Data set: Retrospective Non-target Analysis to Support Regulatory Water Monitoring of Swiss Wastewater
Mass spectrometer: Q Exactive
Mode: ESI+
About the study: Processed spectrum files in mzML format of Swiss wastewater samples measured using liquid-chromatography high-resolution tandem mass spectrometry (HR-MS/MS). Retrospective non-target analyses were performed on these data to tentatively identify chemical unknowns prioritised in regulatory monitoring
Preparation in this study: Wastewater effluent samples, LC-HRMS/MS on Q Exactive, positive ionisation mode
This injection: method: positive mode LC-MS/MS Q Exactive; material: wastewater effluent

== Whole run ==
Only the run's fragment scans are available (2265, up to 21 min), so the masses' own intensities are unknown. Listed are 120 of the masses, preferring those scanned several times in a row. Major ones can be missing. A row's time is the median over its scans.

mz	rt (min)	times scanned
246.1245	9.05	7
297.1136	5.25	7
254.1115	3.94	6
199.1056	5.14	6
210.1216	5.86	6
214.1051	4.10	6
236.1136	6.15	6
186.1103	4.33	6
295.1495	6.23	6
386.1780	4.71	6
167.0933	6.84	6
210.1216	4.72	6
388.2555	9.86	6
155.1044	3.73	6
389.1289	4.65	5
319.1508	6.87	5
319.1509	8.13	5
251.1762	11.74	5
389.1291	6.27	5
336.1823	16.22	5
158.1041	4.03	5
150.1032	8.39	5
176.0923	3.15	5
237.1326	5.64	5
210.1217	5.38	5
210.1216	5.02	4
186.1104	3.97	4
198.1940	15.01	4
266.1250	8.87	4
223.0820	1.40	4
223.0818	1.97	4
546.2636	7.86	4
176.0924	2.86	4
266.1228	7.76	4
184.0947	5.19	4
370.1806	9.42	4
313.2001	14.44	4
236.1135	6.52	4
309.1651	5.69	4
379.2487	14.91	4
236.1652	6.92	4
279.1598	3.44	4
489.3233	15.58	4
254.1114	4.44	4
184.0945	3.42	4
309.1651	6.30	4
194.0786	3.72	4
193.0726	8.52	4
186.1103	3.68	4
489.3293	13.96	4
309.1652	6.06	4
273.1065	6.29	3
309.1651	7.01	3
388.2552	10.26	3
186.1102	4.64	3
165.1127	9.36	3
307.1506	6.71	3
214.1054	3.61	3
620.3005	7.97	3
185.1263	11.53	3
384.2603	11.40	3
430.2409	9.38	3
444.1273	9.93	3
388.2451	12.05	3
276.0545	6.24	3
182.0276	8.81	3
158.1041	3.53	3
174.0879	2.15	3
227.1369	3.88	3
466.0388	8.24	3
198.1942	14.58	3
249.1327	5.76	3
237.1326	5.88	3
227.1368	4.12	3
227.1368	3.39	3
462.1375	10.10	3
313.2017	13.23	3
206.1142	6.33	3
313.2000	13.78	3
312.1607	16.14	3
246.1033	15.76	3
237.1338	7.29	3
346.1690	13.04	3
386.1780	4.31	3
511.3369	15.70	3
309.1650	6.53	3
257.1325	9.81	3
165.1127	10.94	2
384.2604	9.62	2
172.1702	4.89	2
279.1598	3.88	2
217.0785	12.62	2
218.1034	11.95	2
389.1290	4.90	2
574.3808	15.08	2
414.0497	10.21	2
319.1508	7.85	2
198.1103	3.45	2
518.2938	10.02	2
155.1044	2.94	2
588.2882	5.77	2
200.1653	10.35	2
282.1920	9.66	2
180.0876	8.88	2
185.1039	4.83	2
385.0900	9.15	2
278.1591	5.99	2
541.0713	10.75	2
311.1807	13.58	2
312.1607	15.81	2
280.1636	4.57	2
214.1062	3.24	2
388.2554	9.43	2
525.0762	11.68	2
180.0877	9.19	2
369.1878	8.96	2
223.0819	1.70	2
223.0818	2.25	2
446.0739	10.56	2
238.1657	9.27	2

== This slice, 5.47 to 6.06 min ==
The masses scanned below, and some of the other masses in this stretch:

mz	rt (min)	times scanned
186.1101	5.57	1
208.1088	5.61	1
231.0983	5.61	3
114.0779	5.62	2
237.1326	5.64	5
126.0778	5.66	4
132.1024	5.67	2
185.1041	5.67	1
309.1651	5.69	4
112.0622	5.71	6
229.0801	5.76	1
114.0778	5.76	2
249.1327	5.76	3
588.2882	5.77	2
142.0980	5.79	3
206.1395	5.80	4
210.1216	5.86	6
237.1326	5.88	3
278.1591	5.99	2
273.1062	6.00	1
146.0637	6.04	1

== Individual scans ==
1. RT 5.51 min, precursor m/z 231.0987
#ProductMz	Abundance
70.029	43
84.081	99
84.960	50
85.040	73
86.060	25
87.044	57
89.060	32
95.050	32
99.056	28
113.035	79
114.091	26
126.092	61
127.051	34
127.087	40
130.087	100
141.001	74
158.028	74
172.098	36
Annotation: Best ion formula, uncertain: C9H15N2O5+. (p = 0.72).
Assigned peaks:
- 172.098 C8H14NO3+ (loss of CHNO2)
- 130.087 C6H12NO2+ (loss of C3H3NO3)
- 127.087 C6H11N2O+ (loss of C3H4O4)
- 127.051 C5H7N2O2+ (loss of C4H8O3)
- 126.092 C7H12NO+ (loss of C2H3NO4)
- 114.091 C6H12NO+ (loss of C3H3NO4)
- 113.035 C4H5N2O2+ (loss of C5H10O3)
- 99.056 C4H7N2O+ (loss of C5H8O4)
- 95.050 C6H7O+ (loss of C3H8N2O4)
- 89.060 C4H9O2+ (loss of C5H6N2O3)
- 87.044 C4H7O2+ (loss of C5H8N2O3)
- 86.060 C4H8NO+ (loss of C5H7NO4)
- 85.040 C3H5N2O+ (loss of C6H10O4)
- 84.081 C5H10N+ (loss of C4H5NO5)
- 70.029 C3H4NO+ (loss of C6H11NO4)

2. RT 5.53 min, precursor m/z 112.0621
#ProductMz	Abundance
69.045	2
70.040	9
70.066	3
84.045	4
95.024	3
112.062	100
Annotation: C3H6N5+; most likely C3H5N5 as [M+H]+. No structure assigned.

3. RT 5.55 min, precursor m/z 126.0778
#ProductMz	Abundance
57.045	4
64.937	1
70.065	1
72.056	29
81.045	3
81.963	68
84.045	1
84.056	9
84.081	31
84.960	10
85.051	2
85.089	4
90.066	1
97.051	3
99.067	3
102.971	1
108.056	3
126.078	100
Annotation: Ion formula C4H8N5+; adduct and structure open. Possibly formed in the source.

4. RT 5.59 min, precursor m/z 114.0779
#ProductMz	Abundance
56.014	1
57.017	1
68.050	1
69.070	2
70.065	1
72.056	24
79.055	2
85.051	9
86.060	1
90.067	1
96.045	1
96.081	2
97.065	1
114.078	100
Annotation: C3H8N5+; most likely C3H7N5 as [M+H]+. No structure assigned. (p = 0.97).
Ranked candidates for C3H7N5 [M+H]+:
- 1,4-dihydro-1,3,5-triazine-2,6-diamine, NC1=NCN=C(N)N1 25%
- other 75%

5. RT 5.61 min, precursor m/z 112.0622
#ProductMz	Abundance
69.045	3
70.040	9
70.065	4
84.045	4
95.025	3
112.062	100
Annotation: C3H6N5+; most likely C3H5N5 as [M+H]+. No structure assigned.

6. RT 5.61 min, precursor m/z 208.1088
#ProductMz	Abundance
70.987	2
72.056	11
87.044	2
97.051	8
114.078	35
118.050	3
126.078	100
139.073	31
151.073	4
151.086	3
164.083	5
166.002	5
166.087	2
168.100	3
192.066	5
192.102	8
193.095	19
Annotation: By mass alone: 72.056 C2H6N3+.

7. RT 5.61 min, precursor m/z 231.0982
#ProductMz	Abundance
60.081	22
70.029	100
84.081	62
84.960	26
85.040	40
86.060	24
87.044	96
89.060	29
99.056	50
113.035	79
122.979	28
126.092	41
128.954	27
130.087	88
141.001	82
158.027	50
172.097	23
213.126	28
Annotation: Ion formula C9H15N2O5+; adduct and structure open. (p = 0.97).
Assigned peaks:
- 172.097 C8H14NO3+ (loss of CHNO2)
- 130.087 C6H12NO2+ (loss of C3H3NO3)
- 126.092 C7H12NO+ (loss of C2H3NO4)
- 113.035 C4H5N2O2+ (loss of C5H10O3)
- 99.056 C4H7N2O+ (loss of C5H8O4)
- 89.060 C4H9O2+ (loss of C5H6N2O3)
- 87.044 C4H7O2+ (loss of C5H8N2O3)
- 86.060 C4H8NO+ (loss of C5H7NO4)
- 85.040 C3H5N2O+ (loss of C6H10O4)
- 84.081 C5H10N+ (loss of C4H5NO5)
- 70.029 C3H4NO+ (loss of C6H11NO4)
- 60.081 C3H10N+ (loss of C6H5NO5)

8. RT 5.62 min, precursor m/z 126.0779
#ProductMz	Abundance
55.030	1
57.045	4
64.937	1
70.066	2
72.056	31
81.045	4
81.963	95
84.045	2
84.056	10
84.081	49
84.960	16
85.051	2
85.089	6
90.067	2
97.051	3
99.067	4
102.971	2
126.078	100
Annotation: Ion formula C4H8N5+; adduct and structure open. Possibly formed in the source.

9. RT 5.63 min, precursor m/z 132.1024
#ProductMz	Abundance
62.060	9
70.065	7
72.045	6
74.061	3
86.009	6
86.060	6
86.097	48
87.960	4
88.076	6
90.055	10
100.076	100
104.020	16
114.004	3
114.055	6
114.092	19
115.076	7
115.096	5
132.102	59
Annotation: C6H14NO2+; most likely C6H13NO2 as [M+H]+. No structure assigned. (p = 0.99).
Assigned peaks:
- 132.102 precursor
- 115.076 C6H11O2+ (loss of NH3)
- 114.092 C6H12NO+ (loss of H2O)
- 100.076 C5H10NO+ (loss of CH4O)
- 90.055 C3H8NO2+ (loss of C3H6)
- 88.076 C4H10NO+ (loss of C2H4O)
- 86.097 C5H12N+ (loss of CH2O2)
- 86.060 C4H8NO+ (loss of C2H6O)
- 72.045 C3H6NO+ (loss of C3H8O)
- 70.065 C4H8N+ (loss of C2H6O2)
- 62.060 C2H8NO+ (loss of C4H6O)
Ranked candidates for C6H13NO2 [M+H]+:
- Leucine, CC(C)CC(N)C(=O)O 13%
- NAE 4:0, CCCC(=O)NCCO 5%
- N-(2-hydroxyethyl)-2-methylpropanamide, CC(C)C(=O)NCCO 3%
- other 79%

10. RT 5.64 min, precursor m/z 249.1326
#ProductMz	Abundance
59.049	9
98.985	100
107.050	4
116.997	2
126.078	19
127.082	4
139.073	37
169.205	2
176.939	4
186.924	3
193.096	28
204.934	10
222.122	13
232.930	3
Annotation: Precursor loses HCN to 222.122. By mass alone: 59.049 C3H7O+.

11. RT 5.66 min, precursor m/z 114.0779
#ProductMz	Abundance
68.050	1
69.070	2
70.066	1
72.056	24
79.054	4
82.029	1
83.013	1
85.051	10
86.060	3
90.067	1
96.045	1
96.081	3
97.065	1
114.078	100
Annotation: C3H8N5+; most likely C3H7N5 as [M+H]+. No structure assigned. (p = 0.98).
Ranked candidates for C3H7N5 [M+H]+:
- 1,4-dihydro-1,3,5-triazine-2,6-diamine, NC1=NCN=C(N)N1 25%
- other 75%

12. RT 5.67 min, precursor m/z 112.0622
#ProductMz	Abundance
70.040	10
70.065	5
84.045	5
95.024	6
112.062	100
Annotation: C3H6N5+; most likely C3H5N5 as [M+H]+. No structure assigned.

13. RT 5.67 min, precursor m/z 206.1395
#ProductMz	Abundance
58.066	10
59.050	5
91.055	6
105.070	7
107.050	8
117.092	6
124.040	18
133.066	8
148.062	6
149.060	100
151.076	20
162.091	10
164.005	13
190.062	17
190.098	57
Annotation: By mass alone: 148.062 C6H6N5+, 59.050 C3H7O+, 58.066 C3H8N+.

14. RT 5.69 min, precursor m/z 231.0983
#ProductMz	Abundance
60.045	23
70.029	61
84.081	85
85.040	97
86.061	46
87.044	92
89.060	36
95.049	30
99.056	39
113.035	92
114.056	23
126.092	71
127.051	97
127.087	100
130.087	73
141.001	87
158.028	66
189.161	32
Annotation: Ion formula C9H15N2O5+; adduct and structure open. (p = 0.97).
Assigned peaks:
- 130.087 C6H12NO2+ (loss of C3H3NO3)
- 127.087 C6H11N2O+ (loss of C3H4O4)
- 127.051 C5H7N2O2+ (loss of C4H8O3)
- 126.092 C7H12NO+ (loss of C2H3NO4)
- 114.056 C5H8NO2+ (loss of C4H7NO3)
- 113.035 C4H5N2O2+ (loss of C5H10O3)
- 99.056 C4H7N2O+ (loss of C5H8O4)
- 95.049 C6H7O+ (loss of C3H8N2O4)
- 89.060 C4H9O2+ (loss of C5H6N2O3)
- 87.044 C4H7O2+ (loss of C5H8N2O3)
- 86.061 C4H8NO+ (loss of C5H7NO4)
- 85.040 C3H5N2O+ (loss of C6H10O4)
- 84.081 C5H10N+ (loss of C4H5NO5)
- 70.029 C3H4NO+ (loss of C6H11NO4)
- 60.045 C2H6NO+ (loss of C7H9NO4)

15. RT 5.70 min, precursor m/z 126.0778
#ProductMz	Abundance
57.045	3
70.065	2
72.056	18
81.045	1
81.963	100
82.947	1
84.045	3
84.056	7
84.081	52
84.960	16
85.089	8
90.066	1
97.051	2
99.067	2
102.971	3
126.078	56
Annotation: Ion formula C4H8N5+; adduct and structure open. Possibly formed in the source. Some main peaks are unassigned, so the spectrum may be mixed.

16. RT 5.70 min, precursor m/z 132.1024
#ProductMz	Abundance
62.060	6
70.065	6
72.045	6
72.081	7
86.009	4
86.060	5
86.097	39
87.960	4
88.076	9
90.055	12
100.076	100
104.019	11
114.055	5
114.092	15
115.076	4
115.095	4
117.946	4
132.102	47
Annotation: C6H14NO2+; most likely C6H13NO2 as [M+H]+. No structure assigned. (p = 0.99).
Assigned peaks:
- 132.102 precursor
- 115.076 C6H11O2+ (loss of NH3)
- 114.092 C6H12NO+ (loss of H2O)
- 100.076 C5H10NO+ (loss of CH4O)
- 90.055 C3H8NO2+ (loss of C3H6)
- 88.076 C4H10NO+ (loss of C2H4O)
- 86.097 C5H12N+ (loss of CH2O2)
- 86.060 C4H8NO+ (loss of C2H6O)
- 72.081 C4H10N+ (loss of C2H4O2)
- 72.045 C3H6NO+ (loss of C3H8O)
- 70.065 C4H8N+ (loss of C2H6O2)
- 62.060 C2H8NO+ (loss of C4H6O)
Ranked candidates for C6H13NO2 [M+H]+:
- Leucine, CC(C)CC(N)C(=O)O 13%
- NAE 4:0, CCCC(=O)NCCO 5%
- N-(2-hydroxyethyl)-2-methylpropanamide, CC(C)C(=O)NCCO 3%
- other 79%

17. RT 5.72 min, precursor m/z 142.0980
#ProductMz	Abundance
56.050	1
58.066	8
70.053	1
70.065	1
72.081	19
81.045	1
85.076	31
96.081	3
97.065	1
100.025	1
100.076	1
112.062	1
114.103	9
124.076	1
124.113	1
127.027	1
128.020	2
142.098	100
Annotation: Ion formula C6H12N3O+; adduct and structure open. Possibly formed in the source. (p = 1.00).
Assigned peaks:
- 142.098 precursor
- 114.103 C5H12N3+ (loss of CO)
- 85.076 C4H9N2+ (loss of C2H3NO)
- 72.081 C4H10N+ (loss of C2H2N2O)
- 70.065 C4H8N+ (loss of C2H4N2O)
- 58.066 C3H8N+ (loss of C3H4N2O)

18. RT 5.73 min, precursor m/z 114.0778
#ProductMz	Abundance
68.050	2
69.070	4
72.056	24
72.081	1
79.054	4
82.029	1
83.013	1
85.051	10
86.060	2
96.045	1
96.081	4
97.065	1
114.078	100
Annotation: C3H8N5+; most likely C3H7N5 as [M+H]+. No structure assigned. (p = 0.98).
Ranked candidates for C3H7N5 [M+H]+:
- 1,4-dihydro-1,3,5-triazine-2,6-diamine, NC1=NCN=C(N)N1 25%
- other 75%

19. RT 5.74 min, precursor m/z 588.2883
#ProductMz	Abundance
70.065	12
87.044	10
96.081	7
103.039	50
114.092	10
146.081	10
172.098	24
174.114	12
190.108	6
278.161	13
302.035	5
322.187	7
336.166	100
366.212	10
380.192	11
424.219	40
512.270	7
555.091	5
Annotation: By mass alone: 146.081 C6H12NO3+, 114.092 C6H12NO+, 103.039 C4H7O3+, 96.081 C6H10N+, 87.044 C4H7O2+, 70.065 C4H8N+.

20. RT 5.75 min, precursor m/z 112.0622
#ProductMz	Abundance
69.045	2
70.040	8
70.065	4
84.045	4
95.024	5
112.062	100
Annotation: C3H6N5+; most likely C3H5N5 as [M+H]+. No structure assigned.

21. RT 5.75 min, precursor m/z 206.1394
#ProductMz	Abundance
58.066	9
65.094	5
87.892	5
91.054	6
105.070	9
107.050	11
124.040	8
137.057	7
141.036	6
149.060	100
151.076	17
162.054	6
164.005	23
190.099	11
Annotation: By mass alone: 58.066 C3H8N+.

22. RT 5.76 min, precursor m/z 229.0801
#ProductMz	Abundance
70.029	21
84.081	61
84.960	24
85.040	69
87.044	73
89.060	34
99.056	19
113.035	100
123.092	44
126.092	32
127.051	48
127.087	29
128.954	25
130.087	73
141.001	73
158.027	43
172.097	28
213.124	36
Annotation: By mass alone: 130.087 C6H12NO2+, 127.087 C6H11N2O+, 123.092 C7H11N2+, 99.056 C4H7N2O+, 89.060 C4H9O2+, 87.044 C4H7O2+, 85.040 C3H5N2O+, 84.081 C5H10N+, 70.029 C3H4NO+. Candidate ion formulas, none certain: C7H14N2NaO5+ 0.09.

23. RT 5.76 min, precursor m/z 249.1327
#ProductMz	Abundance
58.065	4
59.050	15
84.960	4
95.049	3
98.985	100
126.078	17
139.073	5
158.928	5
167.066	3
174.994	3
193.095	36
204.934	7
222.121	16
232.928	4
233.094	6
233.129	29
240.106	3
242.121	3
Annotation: Precursor loses HCN to 222.121. By mass alone: 59.050 C3H7O+.

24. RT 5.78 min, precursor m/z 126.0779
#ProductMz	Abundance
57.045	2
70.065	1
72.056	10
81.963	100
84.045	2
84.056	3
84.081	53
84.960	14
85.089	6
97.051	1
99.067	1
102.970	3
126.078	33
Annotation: Ion formula C4H8N5+; adduct and structure open. Possibly formed in the source. Some main peaks are unassigned, so the spectrum may be mixed.

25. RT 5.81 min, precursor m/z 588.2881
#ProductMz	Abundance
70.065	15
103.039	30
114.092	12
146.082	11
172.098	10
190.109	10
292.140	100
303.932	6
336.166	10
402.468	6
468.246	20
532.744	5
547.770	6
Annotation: Candidate ion formulas, none certain: C24H46NO15+ 0.86. Under C24H46NO15+: fragment formulas: 468.246 C20H38NO11+, 336.166 C14H26NO8+, 292.140 C12H22NO7+, 190.109 C8H16NO4+, 172.098 C8H14NO3+, 103.039 C4H7O3+.

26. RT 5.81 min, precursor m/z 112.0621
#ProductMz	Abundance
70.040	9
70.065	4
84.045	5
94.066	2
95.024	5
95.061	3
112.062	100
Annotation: [M+H]+ of C3H5N5; best candidate, uncertain: 1,3,5-Triazine-2,4-diamine, Nc1ncnc(N)n1.

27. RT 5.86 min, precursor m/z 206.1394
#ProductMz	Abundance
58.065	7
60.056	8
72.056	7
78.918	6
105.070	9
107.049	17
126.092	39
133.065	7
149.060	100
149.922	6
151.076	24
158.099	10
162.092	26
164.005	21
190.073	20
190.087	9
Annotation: By mass alone: 72.056 C2H6N3+, 58.065 C3H8N+.

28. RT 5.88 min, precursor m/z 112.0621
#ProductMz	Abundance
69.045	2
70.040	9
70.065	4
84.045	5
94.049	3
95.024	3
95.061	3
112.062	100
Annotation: [M+H]+ of C3H5N5; best candidate, uncertain: 1,3,5-Triazine-2,4-diamine, Nc1ncnc(N)n1.

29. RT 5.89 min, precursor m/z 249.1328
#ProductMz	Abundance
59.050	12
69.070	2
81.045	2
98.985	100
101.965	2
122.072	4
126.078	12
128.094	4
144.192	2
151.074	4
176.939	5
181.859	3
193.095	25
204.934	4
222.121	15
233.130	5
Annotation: Precursor loses HCN to 222.121. By mass alone: 59.050 C3H7O+.

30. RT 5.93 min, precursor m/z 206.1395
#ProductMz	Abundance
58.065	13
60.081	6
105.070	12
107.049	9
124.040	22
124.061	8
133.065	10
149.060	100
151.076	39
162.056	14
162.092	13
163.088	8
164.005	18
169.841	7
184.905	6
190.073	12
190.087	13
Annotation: By mass alone: 133.065 C9H9O+, 60.081 C3H10N+, 58.065 C3H8N+.

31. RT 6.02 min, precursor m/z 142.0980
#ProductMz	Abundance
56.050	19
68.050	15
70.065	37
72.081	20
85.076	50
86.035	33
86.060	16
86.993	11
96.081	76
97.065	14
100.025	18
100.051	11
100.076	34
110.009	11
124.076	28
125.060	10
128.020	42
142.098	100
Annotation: Ion formula C6H12N3O+; adduct and structure open. Possibly formed in the source. (p = 0.99).
Assigned peaks:
- 142.098 precursor
- 100.076 C5H10NO+ (loss of CH2N2)
- 100.051 C3H6N3O+ (loss of C3H6)
- 86.060 C4H8NO+ (loss of C2H4N2)
- 85.076 C4H9N2+ (loss of C2H3NO)
- 72.081 C4H10N+ (loss of C2H2N2O)
- 70.065 C4H8N+ (loss of C2H4N2O)
- 68.050 C4H6N+ (loss of C2H6N2O)
- 56.050 C3H6N+ (loss of C3H6N2O)

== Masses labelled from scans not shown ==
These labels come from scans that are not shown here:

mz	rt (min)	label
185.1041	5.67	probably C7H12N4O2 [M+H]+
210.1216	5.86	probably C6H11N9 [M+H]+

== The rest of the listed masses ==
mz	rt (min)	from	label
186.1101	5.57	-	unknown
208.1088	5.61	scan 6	unknown
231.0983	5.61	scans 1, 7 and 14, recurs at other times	tentatively C9H15N2O5+ (perhaps background, or a peak's tail)
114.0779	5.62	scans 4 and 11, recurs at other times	probably C3H7N5 [M+H]+ (perhaps background, or a peak's tail)
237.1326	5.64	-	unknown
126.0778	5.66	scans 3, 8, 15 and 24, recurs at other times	probably C4H8N5+ (perhaps background, or a peak's tail)
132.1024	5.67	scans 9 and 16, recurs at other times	probably C6H13NO2 [M+H]+ (perhaps background, or a peak's tail)
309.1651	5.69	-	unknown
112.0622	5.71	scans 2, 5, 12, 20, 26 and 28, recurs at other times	tentatively 1,3,5-Triazine-2,4-diamine, C3H5N5 [M+H]+, usually a lab contaminant (perhaps background, or a peak's tail)
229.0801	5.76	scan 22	unknown
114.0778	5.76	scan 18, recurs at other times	probably C3H7N5 [M+H]+ (perhaps background, or a peak's tail)
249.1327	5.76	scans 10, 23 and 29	unknown
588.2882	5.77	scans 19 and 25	unknown
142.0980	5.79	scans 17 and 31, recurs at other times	C6H12N3O+ (perhaps background, or a peak's tail)
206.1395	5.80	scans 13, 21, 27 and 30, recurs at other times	unknown (perhaps background, or a peak's tail)
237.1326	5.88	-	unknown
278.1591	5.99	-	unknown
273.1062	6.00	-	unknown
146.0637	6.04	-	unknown